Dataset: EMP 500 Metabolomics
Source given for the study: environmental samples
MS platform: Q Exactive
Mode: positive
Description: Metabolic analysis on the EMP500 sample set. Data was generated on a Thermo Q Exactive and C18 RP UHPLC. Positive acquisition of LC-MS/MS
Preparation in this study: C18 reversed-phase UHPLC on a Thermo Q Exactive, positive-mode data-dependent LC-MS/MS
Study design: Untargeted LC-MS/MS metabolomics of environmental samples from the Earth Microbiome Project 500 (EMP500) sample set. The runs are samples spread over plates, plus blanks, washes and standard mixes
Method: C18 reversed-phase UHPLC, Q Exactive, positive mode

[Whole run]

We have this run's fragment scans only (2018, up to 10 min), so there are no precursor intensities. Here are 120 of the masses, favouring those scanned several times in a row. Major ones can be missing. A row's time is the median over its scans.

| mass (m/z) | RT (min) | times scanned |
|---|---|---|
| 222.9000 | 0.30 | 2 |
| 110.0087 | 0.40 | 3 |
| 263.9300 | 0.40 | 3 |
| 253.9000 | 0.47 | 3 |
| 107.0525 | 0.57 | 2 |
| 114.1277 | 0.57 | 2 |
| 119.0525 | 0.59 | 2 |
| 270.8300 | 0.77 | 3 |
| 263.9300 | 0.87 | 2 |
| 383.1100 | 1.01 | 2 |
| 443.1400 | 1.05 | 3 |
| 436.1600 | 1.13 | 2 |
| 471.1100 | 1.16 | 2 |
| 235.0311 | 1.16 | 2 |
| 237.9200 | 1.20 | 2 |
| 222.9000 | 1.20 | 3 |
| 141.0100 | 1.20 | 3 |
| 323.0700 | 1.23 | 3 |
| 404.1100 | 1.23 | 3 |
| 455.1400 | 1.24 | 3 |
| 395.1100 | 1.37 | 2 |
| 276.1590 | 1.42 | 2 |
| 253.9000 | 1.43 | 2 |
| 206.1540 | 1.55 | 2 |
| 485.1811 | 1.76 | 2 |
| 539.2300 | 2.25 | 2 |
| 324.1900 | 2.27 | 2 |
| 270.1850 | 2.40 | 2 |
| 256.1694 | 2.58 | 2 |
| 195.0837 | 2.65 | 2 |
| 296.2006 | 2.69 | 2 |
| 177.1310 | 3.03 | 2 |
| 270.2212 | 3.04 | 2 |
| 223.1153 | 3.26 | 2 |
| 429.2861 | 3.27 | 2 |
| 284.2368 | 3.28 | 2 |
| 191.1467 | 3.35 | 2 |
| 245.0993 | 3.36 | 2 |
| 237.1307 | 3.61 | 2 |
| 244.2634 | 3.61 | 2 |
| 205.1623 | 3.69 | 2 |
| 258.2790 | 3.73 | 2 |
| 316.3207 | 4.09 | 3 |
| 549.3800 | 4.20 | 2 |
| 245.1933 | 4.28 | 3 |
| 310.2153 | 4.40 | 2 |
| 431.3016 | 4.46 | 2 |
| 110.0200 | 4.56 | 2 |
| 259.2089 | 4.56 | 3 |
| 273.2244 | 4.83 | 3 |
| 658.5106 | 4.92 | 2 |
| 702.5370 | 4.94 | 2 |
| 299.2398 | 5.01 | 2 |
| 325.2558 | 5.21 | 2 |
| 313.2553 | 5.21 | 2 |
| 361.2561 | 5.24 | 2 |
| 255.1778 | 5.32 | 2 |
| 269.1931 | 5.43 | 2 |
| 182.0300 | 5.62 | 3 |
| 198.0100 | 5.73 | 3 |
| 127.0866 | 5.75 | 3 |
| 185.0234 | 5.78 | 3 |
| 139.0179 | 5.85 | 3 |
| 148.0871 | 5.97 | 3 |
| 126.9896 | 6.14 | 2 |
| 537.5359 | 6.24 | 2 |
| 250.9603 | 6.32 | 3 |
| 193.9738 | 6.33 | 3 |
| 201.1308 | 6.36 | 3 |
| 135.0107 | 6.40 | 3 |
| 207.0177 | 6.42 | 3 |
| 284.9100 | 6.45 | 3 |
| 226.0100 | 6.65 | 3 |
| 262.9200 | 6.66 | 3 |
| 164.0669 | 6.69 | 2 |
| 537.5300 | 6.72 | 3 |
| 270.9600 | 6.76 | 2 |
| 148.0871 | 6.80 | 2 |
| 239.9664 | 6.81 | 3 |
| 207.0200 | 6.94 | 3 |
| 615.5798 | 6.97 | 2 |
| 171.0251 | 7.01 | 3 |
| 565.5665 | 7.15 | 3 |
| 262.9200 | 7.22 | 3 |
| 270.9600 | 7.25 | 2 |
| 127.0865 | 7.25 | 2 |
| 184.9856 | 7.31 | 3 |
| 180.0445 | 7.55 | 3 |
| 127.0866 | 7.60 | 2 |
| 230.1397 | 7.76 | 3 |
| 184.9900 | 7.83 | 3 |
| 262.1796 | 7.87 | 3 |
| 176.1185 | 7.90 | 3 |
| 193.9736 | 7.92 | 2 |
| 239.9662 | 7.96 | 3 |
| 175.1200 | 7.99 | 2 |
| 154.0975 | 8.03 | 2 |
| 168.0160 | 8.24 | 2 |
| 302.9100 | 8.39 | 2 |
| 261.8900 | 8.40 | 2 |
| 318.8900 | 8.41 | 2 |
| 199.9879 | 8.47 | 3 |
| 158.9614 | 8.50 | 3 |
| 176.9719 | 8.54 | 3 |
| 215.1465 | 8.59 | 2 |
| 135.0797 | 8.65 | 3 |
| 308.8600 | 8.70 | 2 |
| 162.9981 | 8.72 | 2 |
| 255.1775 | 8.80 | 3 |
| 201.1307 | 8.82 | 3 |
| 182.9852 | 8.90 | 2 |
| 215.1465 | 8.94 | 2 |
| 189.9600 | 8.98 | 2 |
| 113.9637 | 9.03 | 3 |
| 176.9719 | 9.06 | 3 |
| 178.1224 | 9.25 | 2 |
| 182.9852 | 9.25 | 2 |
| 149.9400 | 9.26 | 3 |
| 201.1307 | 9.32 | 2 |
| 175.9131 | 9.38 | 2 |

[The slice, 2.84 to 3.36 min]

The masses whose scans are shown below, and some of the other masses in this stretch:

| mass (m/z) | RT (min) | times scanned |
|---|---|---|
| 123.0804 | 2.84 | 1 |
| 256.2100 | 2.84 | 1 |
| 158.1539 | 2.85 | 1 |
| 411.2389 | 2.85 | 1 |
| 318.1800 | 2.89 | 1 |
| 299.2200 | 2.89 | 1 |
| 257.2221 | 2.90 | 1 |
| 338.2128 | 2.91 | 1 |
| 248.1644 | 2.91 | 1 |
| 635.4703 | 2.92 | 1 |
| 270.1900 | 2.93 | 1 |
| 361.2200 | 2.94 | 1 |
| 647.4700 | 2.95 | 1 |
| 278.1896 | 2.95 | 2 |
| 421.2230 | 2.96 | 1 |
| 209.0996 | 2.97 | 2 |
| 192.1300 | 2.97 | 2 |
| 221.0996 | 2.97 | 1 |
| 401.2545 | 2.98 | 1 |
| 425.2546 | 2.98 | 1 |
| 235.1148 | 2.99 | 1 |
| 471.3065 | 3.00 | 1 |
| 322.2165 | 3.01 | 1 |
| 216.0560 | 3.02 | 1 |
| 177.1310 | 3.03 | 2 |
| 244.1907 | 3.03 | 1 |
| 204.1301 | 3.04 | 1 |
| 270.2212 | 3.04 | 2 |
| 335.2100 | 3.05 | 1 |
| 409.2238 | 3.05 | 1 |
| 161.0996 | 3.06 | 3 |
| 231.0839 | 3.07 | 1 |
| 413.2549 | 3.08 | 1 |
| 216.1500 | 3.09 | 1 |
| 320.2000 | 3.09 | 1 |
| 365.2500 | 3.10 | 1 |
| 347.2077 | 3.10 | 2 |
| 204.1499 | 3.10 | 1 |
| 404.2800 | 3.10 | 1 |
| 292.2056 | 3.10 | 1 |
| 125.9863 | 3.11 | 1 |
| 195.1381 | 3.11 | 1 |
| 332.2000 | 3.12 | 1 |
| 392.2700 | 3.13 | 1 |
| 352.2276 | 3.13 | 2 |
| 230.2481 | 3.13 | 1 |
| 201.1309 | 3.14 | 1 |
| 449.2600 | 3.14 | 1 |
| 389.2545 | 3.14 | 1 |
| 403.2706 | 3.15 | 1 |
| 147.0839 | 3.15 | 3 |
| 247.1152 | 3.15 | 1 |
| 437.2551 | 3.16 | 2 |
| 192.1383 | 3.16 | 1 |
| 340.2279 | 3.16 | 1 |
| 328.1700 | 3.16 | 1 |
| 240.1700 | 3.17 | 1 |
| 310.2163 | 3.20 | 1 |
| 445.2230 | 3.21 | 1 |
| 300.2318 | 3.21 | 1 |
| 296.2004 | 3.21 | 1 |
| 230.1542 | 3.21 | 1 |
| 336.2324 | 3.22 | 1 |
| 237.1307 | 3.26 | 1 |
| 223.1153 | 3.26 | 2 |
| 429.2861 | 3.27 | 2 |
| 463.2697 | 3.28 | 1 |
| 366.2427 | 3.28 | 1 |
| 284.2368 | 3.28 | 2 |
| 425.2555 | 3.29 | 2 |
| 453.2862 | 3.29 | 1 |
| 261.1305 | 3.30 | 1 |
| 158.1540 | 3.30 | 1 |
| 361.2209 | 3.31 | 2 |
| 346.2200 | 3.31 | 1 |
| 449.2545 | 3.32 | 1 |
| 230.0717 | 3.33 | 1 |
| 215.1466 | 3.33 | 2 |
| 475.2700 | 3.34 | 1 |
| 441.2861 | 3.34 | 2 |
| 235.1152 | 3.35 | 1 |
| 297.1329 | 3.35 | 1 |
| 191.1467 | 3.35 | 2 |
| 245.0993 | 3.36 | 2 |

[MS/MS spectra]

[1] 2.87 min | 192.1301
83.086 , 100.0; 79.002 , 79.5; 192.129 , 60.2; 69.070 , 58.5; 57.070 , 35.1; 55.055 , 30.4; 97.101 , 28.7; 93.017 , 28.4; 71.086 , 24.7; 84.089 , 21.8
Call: Unknown.

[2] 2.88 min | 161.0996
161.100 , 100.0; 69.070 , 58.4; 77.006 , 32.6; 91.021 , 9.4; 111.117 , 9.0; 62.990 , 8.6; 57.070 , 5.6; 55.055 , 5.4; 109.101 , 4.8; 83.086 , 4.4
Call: Ion C8H17OS+, likely [M+H]+ of C8H16OS; structure open.
Ranked candidates for C8H16OS [M+H]+:
1-sulfinyloctane, CCCCCCCC=S=O 0.22
3-butyl-1-oxido-2,3,4,5-tetrahydrothiophen-1-ium, CCCCC1CC[S+]([O-])C1 0.04
2,4,6-trimethylthiane 1-oxide, CC1CC(C)S(=O)C(C)C1 0.04
not listed 0.70
Fragment ions:
55.055: C4H7+ (C4H10OS lost)
57.070: C4H9+ (C4H8OS lost)
62.990: CH3OS+ (C7H14 lost)
69.070: C5H9+ (C3H8OS lost)
77.006: C2H5OS+ (C6H12 lost)
83.086: C6H11+ (C2H6OS lost)
91.021: C3H7OS+ (C5H10 lost)
109.101: C8H13+
111.117: C8H15+ (H2OS lost)
161.100: C8H17OS+ precursor

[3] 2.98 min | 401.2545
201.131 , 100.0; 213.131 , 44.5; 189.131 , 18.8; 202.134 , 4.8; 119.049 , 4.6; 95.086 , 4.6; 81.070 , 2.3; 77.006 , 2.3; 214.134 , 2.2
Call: The ion at 201.131 would be the monomer if this is a proton-bound dimer. Tentative formulas, best first: C22H41O2S2+, score 0.39.

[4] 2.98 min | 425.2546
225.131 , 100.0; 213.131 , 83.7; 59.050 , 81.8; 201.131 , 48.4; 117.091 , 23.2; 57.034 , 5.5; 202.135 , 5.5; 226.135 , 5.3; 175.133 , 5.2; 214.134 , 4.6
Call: The ion at 213.131 would be the monomer if this is a proton-bound dimer. Tentative formulas, best first: C24H41O2S2+, score 0.59. If C24H41O2S2+: peaks explained: 225.131 C13H21OS+, 213.131 C12H21OS+, 201.131 C11H21OS+, 117.091 C6H13O2+, 59.050 C3H7O+, 57.034 C3H5O+.

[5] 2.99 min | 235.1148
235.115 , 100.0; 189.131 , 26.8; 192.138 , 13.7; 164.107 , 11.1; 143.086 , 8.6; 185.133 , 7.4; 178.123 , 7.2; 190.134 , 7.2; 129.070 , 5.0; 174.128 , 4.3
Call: Ion formula probably C14H19OS+. This scan alone may not settle the call.

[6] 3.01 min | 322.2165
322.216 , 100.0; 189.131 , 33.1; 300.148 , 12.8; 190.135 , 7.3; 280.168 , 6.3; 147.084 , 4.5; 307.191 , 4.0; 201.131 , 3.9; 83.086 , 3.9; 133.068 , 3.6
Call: Ion formula C22H28NO+; adduct and structure open. This scan alone may not settle the call.

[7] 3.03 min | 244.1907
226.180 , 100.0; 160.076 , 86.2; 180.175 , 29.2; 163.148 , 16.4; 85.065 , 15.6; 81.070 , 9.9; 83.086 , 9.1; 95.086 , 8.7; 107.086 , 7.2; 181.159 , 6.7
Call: Ion C13H26NO3+, likely [M+H]+ of C13H25NO3; structure open. Class: Fatty Acyls.
Ranked candidates for C13H25NO3 [M+H]+:
13-amino-13-oxotridecanoic acid, NC(=O)CCCCCCCCCCCC(=O)O (in silico) 0.21
not listed 0.79
Fragment ions:
81.070: C6H9+ (C7H17NO3 lost)
83.086: C6H11+ (C7H15NO3 lost)
85.065: C5H9O+ (C8H17NO2 lost)
95.086: C7H11+ (C6H15NO3 lost)
107.086: C8H11+
163.148: C12H19+
180.175: C12H22N+ (CH2O2 + H2O lost)
181.159: C12H21O+ (CH5NO2 lost)
226.180: C13H24NO2+ (H2O lost)

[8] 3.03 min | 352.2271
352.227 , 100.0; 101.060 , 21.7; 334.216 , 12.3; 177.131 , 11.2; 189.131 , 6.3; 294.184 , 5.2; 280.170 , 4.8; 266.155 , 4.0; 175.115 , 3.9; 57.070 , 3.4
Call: Ion formula probably C23H30NO2+. This scan alone may not settle the call.
Fragment ions:
57.070: C4H9+
101.060: C5H9O2+
266.155: C18H20NO+ (C5H10O lost)
280.170: C19H22NO+ (C4H8O lost)
334.216: C23H28NO+ (H2O lost)
352.227: C23H30NO2+ precursor

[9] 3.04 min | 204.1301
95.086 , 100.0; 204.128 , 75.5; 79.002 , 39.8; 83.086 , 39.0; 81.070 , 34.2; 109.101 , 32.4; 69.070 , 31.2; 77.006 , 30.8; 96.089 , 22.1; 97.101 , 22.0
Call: Unknown.

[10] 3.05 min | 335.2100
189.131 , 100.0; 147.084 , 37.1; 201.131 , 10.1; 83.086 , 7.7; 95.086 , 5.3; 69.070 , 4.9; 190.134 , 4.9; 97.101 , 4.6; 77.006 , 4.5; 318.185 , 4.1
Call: Fragments with one fitting formula: 95.086 C7H11+, 83.086 C6H11+.

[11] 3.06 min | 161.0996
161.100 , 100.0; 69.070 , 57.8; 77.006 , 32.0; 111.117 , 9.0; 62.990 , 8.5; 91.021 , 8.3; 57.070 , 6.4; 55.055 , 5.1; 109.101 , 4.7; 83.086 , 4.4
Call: Ion C8H17OS+, likely [M+H]+ of C8H16OS; structure open.
Ranked candidates for C8H16OS [M+H]+:
1-sulfinyloctane, CCCCCCCC=S=O 0.22
3-butyl-1-oxido-2,3,4,5-tetrahydrothiophen-1-ium, CCCCC1CC[S+]([O-])C1 0.04
2,4,6-trimethylthiane 1-oxide, CC1CC(C)S(=O)C(C)C1 0.04
not listed 0.70
Fragment ions:
55.055: C4H7+ (C4H10OS lost)
57.070: C4H9+ (C4H8OS lost)
62.990: CH3OS+ (C7H14 lost)
69.070: C5H9+ (C3H8OS lost)
77.006: C2H5OS+ (C6H12 lost)
83.086: C6H11+ (C2H6OS lost)
91.021: C3H7OS+ (C5H10 lost)
109.101: C8H13+
111.117: C8H15+ (H2OS lost)
161.100: C8H17OS+ precursor

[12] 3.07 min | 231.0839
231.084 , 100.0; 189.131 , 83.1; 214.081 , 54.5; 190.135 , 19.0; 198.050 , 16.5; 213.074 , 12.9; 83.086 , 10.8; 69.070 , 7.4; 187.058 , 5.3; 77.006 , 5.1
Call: Ion formula C14H15OS+; adduct and structure open. This scan alone may not settle the call.

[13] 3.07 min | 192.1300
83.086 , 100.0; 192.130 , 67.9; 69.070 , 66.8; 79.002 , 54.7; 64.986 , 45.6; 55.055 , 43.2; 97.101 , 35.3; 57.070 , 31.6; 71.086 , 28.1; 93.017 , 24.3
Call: Not annotated.

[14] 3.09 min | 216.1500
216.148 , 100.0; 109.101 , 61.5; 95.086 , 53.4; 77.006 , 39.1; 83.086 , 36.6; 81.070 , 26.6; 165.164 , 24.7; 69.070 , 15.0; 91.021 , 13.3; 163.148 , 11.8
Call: Ion C12H23OS+, likely [M+H]+ of C12H22OS; structure open. What was isolated is the M+1 isotope of that ion.

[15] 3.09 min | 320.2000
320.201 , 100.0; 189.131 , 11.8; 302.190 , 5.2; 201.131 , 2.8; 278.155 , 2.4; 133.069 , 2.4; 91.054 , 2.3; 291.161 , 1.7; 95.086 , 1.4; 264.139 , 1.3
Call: Mass differences fit H2O to 302.190, C4H8 to 264.139. Fragments with one fitting formula: 95.086 C7H11+, 91.054 C7H7+. Possible markers: 91.054 (benzyl or tropylium).

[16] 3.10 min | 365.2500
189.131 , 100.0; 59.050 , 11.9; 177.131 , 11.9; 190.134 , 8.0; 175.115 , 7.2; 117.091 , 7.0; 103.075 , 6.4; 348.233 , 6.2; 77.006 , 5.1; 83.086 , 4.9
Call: Fragments with one fitting formula: 117.091 C6H13O2+, 103.075 C5H11O2+, 59.050 C3H7O+. Tentative formulas, best first: C22H37O2S+, score 0.23.

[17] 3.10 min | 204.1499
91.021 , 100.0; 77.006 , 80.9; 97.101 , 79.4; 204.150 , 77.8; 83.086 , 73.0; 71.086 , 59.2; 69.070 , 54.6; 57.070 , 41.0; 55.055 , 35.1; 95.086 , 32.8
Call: Ion C11H23OS+, likely [M+H]+ of C11H22OS; structure open. What was isolated is the M+1 isotope of that ion.

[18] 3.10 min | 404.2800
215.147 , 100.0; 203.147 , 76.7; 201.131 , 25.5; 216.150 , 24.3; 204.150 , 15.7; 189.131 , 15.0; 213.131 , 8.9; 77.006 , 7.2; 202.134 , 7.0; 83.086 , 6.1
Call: Ion formula probably C24H38NO4+. Another ion of the same compound would help confirm this. Much of the strong signal is not assigned to this ion.

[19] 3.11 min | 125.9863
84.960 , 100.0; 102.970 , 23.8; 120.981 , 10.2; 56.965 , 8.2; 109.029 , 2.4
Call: Probably not a sample metabolite as such: calcium adduct ion, CaC3H4NO2+.

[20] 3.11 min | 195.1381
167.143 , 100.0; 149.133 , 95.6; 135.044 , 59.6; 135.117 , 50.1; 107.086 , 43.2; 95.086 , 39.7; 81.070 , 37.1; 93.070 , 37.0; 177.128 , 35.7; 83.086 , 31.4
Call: Ion C12H19O2+, likely [M+H]+ of C12H18O2; structure open.
Fragment ions:
81.070: C6H9+ (C6H10O2 lost)
83.086: C6H11+ (C6H8O2 lost)
93.070: C7H9+ (C5H10O2 lost)
95.086: C7H11+ (C5H8O2 lost)
107.086: C8H11+ (C4H8O2 lost)
135.117: C10H15+ (C2H4O2 lost)
149.133: C11H17+ (CH2O2 lost)
167.143: C11H19O+ (CO lost)
177.128: C12H17O+ (H2O lost)

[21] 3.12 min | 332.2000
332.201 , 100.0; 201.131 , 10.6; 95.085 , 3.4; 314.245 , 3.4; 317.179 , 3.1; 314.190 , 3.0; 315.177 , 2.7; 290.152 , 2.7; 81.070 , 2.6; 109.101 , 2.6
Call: Ion formula probably C23H26NO+. This scan alone may not settle the call.

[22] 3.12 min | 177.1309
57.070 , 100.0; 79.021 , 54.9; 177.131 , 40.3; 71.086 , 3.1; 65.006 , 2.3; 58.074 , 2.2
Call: Ion C9H21OS+, likely [M+H]+ of C9H20OS; structure open.
Fragment ions:
57.070: C4H9+ (C5H12OS lost)
79.021: C2H7OS+ (C7H14 lost)
177.131: C9H21OS+ precursor

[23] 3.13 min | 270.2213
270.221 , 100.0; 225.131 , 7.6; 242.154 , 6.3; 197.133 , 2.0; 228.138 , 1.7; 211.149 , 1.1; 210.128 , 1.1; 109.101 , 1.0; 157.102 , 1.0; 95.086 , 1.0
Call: Ion formula C19H28N+; adduct and structure open. This scan alone may not settle the call.

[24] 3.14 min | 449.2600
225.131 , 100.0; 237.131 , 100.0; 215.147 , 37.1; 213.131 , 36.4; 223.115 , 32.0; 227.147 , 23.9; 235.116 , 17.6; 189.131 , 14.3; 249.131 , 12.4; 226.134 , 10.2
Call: The ion at 225.131 would be the monomer if this is a proton-bound dimer.

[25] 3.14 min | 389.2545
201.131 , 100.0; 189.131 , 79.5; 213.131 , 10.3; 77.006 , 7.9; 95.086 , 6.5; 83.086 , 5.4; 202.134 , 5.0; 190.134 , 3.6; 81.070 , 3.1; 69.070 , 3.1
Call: Fragments with one fitting formula: 95.086 C7H11+, 83.086 C6H11+.

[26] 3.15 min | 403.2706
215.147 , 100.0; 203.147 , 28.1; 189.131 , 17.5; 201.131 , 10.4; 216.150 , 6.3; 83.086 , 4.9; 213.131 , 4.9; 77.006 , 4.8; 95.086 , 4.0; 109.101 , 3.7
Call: Tentative formulas, best first: C22H43O2S2+, score 0.09.

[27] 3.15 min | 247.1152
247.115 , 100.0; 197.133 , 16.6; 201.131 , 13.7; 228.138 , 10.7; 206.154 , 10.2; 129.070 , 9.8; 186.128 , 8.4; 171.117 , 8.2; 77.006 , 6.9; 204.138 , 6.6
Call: Fragments with one fitting formula: 171.117 C13H15+, 129.070 C10H9+.

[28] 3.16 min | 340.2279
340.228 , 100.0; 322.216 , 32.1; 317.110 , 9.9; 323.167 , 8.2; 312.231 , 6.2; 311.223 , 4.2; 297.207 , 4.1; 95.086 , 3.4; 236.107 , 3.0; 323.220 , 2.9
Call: Ion formula probably C22H30NO2+.
Fragment ions:
95.086: C7H11+
312.231: C21H30NO+ (CO lost)
322.216: C22H28NO+ (H2O lost)
340.228: C22H30NO2+ precursor

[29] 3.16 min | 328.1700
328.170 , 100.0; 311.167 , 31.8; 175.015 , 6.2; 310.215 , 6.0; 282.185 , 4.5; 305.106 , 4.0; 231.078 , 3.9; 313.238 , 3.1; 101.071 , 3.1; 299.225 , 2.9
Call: Fragments with one fitting formula: 101.071 C4H9N2O+. Tentative formulas, best first: C23H22NO+, score 0.26.

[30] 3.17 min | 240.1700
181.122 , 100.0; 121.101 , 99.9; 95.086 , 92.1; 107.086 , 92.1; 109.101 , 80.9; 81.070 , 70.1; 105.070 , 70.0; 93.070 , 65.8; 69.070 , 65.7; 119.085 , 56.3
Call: Fragments with one fitting formula: 121.101 C9H13+, 119.085 C9H11+, 109.101 C8H13+, 107.086 C8H11+, 105.070 C8H9+, 95.086 C7H11+, 93.070 C7H9+, 81.070 C6H9+. Tentative formulas, best first: C12H22N3O2+, score 0.10.

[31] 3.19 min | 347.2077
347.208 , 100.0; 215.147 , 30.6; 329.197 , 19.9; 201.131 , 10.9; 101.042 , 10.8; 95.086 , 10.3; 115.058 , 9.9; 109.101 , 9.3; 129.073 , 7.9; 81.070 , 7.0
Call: Mass differences fit H2O to 329.197. Fragments with one fitting formula: 109.101 C8H13+, 95.086 C7H11+, 81.070 C6H9+. Tentative formulas, best first: C18H35O2S2+, score 0.21.

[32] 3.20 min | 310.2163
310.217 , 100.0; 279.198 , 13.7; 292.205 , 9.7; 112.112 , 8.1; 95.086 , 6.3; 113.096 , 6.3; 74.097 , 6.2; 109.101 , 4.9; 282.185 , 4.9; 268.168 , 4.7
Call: Ion formula C21H28NO+; adduct and structure open.
Fragment ions:
74.097: C4H12N+
95.086: C7H11+
109.101: C8H13+
112.112: C7H14N+ (C14H14O lost)
113.096: C7H13O+ (C14H15N lost)
279.198: C20H25N+•
282.185: C19H24NO+ (C2H4 lost)
310.217: C21H28NO+ precursor

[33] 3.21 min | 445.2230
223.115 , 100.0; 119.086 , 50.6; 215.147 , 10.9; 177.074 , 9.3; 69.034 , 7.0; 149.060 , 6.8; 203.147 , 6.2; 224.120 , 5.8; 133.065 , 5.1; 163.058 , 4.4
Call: The ion at 223.115 would be the monomer if this is a proton-bound dimer. Fragments with one fitting formula: 119.086 C9H11+, 69.034 C4H5O+. Tentative formulas, best first: C20H38NaO7S+, score 0.19.

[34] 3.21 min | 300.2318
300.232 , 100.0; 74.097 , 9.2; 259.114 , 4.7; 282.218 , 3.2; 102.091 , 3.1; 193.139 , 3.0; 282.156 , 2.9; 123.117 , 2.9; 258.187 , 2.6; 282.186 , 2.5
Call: Ion formula probably C20H30NO+.

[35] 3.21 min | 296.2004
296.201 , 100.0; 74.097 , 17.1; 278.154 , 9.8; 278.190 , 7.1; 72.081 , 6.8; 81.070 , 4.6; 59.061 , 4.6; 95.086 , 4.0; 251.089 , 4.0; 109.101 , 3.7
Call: Mass differences fit H2O to 278.190. Fragments with one fitting formula: 109.101 C8H13+, 95.086 C7H11+, 81.070 C6H9+, 74.097 C4H12N+, 72.081 C4H10N+, 59.061 C2H7N2+.

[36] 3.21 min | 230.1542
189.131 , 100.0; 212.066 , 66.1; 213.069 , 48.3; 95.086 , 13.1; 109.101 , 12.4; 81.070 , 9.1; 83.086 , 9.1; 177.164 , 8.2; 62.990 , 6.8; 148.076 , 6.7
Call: Ion formula C15H20NO+; adduct and structure open. This scan alone may not settle the call.

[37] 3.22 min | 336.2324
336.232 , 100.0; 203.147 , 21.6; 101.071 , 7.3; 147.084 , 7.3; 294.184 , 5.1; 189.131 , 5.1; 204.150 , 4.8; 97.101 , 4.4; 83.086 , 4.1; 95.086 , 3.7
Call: Ion formula C23H30NO+; adduct and structure open. This scan alone may not settle the call.

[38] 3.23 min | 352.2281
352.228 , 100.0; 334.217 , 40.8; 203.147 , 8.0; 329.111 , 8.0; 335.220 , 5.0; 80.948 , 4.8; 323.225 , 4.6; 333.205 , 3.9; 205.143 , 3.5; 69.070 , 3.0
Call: Ion formula probably C23H30NO2+. This scan alone may not settle the call.
Fragment ions:
69.070: C5H9+
323.225: C22H29NO+•
334.217: C23H28NO+ (H2O lost)
352.228: C23H30NO2+ precursor

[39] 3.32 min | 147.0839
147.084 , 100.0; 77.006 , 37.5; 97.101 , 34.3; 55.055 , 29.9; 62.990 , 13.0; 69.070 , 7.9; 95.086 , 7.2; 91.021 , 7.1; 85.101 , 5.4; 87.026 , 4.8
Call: Ion C7H15OS+, likely [M+H]+ of C7H14OS; structure open.
Fragment ions:
55.055: C4H7+ (C3H8OS lost)
62.990: CH3OS+ (C6H12 lost)
69.070: C5H9+ (C2H6OS lost)
77.006: C2H5OS+ (C5H10 lost)
85.101: C6H13+ (CH2OS lost)
87.026: C4H7S+ (C3H8O lost)
91.021: C3H7OS+ (C4H8 lost)
95.086: C7H11+
97.101: C7H13+ (H2OS lost)
147.084: C7H15OS+ precursor

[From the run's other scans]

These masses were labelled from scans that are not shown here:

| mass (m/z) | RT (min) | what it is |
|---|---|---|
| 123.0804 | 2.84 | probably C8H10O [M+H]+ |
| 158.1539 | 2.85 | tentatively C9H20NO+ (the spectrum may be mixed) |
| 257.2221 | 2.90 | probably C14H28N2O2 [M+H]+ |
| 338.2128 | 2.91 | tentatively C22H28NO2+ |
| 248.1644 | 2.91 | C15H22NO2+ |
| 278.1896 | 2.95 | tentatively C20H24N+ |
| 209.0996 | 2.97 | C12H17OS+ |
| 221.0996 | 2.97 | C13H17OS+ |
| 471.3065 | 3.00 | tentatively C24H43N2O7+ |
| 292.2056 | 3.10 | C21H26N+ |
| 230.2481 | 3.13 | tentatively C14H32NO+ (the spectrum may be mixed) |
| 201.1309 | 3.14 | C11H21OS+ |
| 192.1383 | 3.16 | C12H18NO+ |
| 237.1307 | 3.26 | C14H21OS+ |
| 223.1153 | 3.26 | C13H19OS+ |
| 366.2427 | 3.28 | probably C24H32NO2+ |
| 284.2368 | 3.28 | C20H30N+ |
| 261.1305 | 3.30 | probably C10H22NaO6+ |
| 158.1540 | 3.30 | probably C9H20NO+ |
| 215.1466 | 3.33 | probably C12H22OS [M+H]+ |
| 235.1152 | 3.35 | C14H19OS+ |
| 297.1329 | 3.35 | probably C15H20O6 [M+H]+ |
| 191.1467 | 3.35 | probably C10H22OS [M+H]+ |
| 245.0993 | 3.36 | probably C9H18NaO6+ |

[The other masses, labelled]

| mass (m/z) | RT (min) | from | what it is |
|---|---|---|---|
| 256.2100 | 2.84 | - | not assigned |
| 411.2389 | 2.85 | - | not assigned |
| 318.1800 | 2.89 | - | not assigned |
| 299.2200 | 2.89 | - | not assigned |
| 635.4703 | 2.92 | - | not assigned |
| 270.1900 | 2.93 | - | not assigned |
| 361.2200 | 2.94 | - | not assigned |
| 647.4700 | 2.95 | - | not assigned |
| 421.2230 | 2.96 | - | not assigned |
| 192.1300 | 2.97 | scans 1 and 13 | not assigned |
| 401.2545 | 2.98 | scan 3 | not assigned |
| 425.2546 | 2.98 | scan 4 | not assigned |
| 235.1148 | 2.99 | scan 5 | tentatively C14H19OS+ |
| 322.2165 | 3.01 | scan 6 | probably C22H28NO+ |
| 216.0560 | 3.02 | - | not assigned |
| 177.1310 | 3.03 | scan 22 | probably C9H20OS [M+H]+ |
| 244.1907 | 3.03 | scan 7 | probably C13H25NO3 [M+H]+ |
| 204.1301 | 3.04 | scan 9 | not assigned |
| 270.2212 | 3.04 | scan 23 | probably C19H28N+ |
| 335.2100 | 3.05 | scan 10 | not assigned |
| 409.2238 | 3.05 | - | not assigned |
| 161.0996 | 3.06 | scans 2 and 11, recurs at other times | probably C8H16OS [M+H]+ (perhaps background, or a peak's tail) |
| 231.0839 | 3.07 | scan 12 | probably C14H15OS+ |
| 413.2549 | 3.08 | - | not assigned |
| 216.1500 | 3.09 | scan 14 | perhaps an isotope peak of C12H23OS+ |
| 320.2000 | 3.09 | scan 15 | not assigned |
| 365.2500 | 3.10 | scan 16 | not assigned |
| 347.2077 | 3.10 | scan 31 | not assigned |
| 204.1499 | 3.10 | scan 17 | perhaps an isotope peak of C11H23OS+ |
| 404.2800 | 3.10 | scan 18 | tentatively C24H38NO4+ (the spectrum may be mixed) |
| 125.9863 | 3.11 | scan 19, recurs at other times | probably a calcium adduct ion (perhaps background, or a peak's tail) |
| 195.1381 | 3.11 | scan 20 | probably C12H18O2 [M+H]+ |
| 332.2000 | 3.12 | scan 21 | tentatively C23H26NO+ |
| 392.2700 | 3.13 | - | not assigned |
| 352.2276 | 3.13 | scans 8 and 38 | tentatively C23H30NO2+ |
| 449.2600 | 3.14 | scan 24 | not assigned |
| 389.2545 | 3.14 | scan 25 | not assigned |
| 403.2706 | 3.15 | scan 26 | not assigned |
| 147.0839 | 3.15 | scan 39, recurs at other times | probably C7H14OS [M+H]+ (perhaps background, or a peak's tail) |
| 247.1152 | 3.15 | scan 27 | not assigned |
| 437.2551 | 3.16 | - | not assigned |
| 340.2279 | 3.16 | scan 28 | tentatively C22H30NO2+ |
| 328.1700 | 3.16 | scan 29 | not assigned |
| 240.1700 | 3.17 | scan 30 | not assigned |
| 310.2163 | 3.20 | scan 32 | C21H28NO+ |
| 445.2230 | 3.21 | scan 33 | not assigned |
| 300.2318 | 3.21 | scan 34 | tentatively C20H30NO+ |
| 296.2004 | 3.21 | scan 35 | not assigned |
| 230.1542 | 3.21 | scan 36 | probably C15H20NO+ |
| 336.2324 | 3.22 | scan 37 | probably C23H30NO+ |
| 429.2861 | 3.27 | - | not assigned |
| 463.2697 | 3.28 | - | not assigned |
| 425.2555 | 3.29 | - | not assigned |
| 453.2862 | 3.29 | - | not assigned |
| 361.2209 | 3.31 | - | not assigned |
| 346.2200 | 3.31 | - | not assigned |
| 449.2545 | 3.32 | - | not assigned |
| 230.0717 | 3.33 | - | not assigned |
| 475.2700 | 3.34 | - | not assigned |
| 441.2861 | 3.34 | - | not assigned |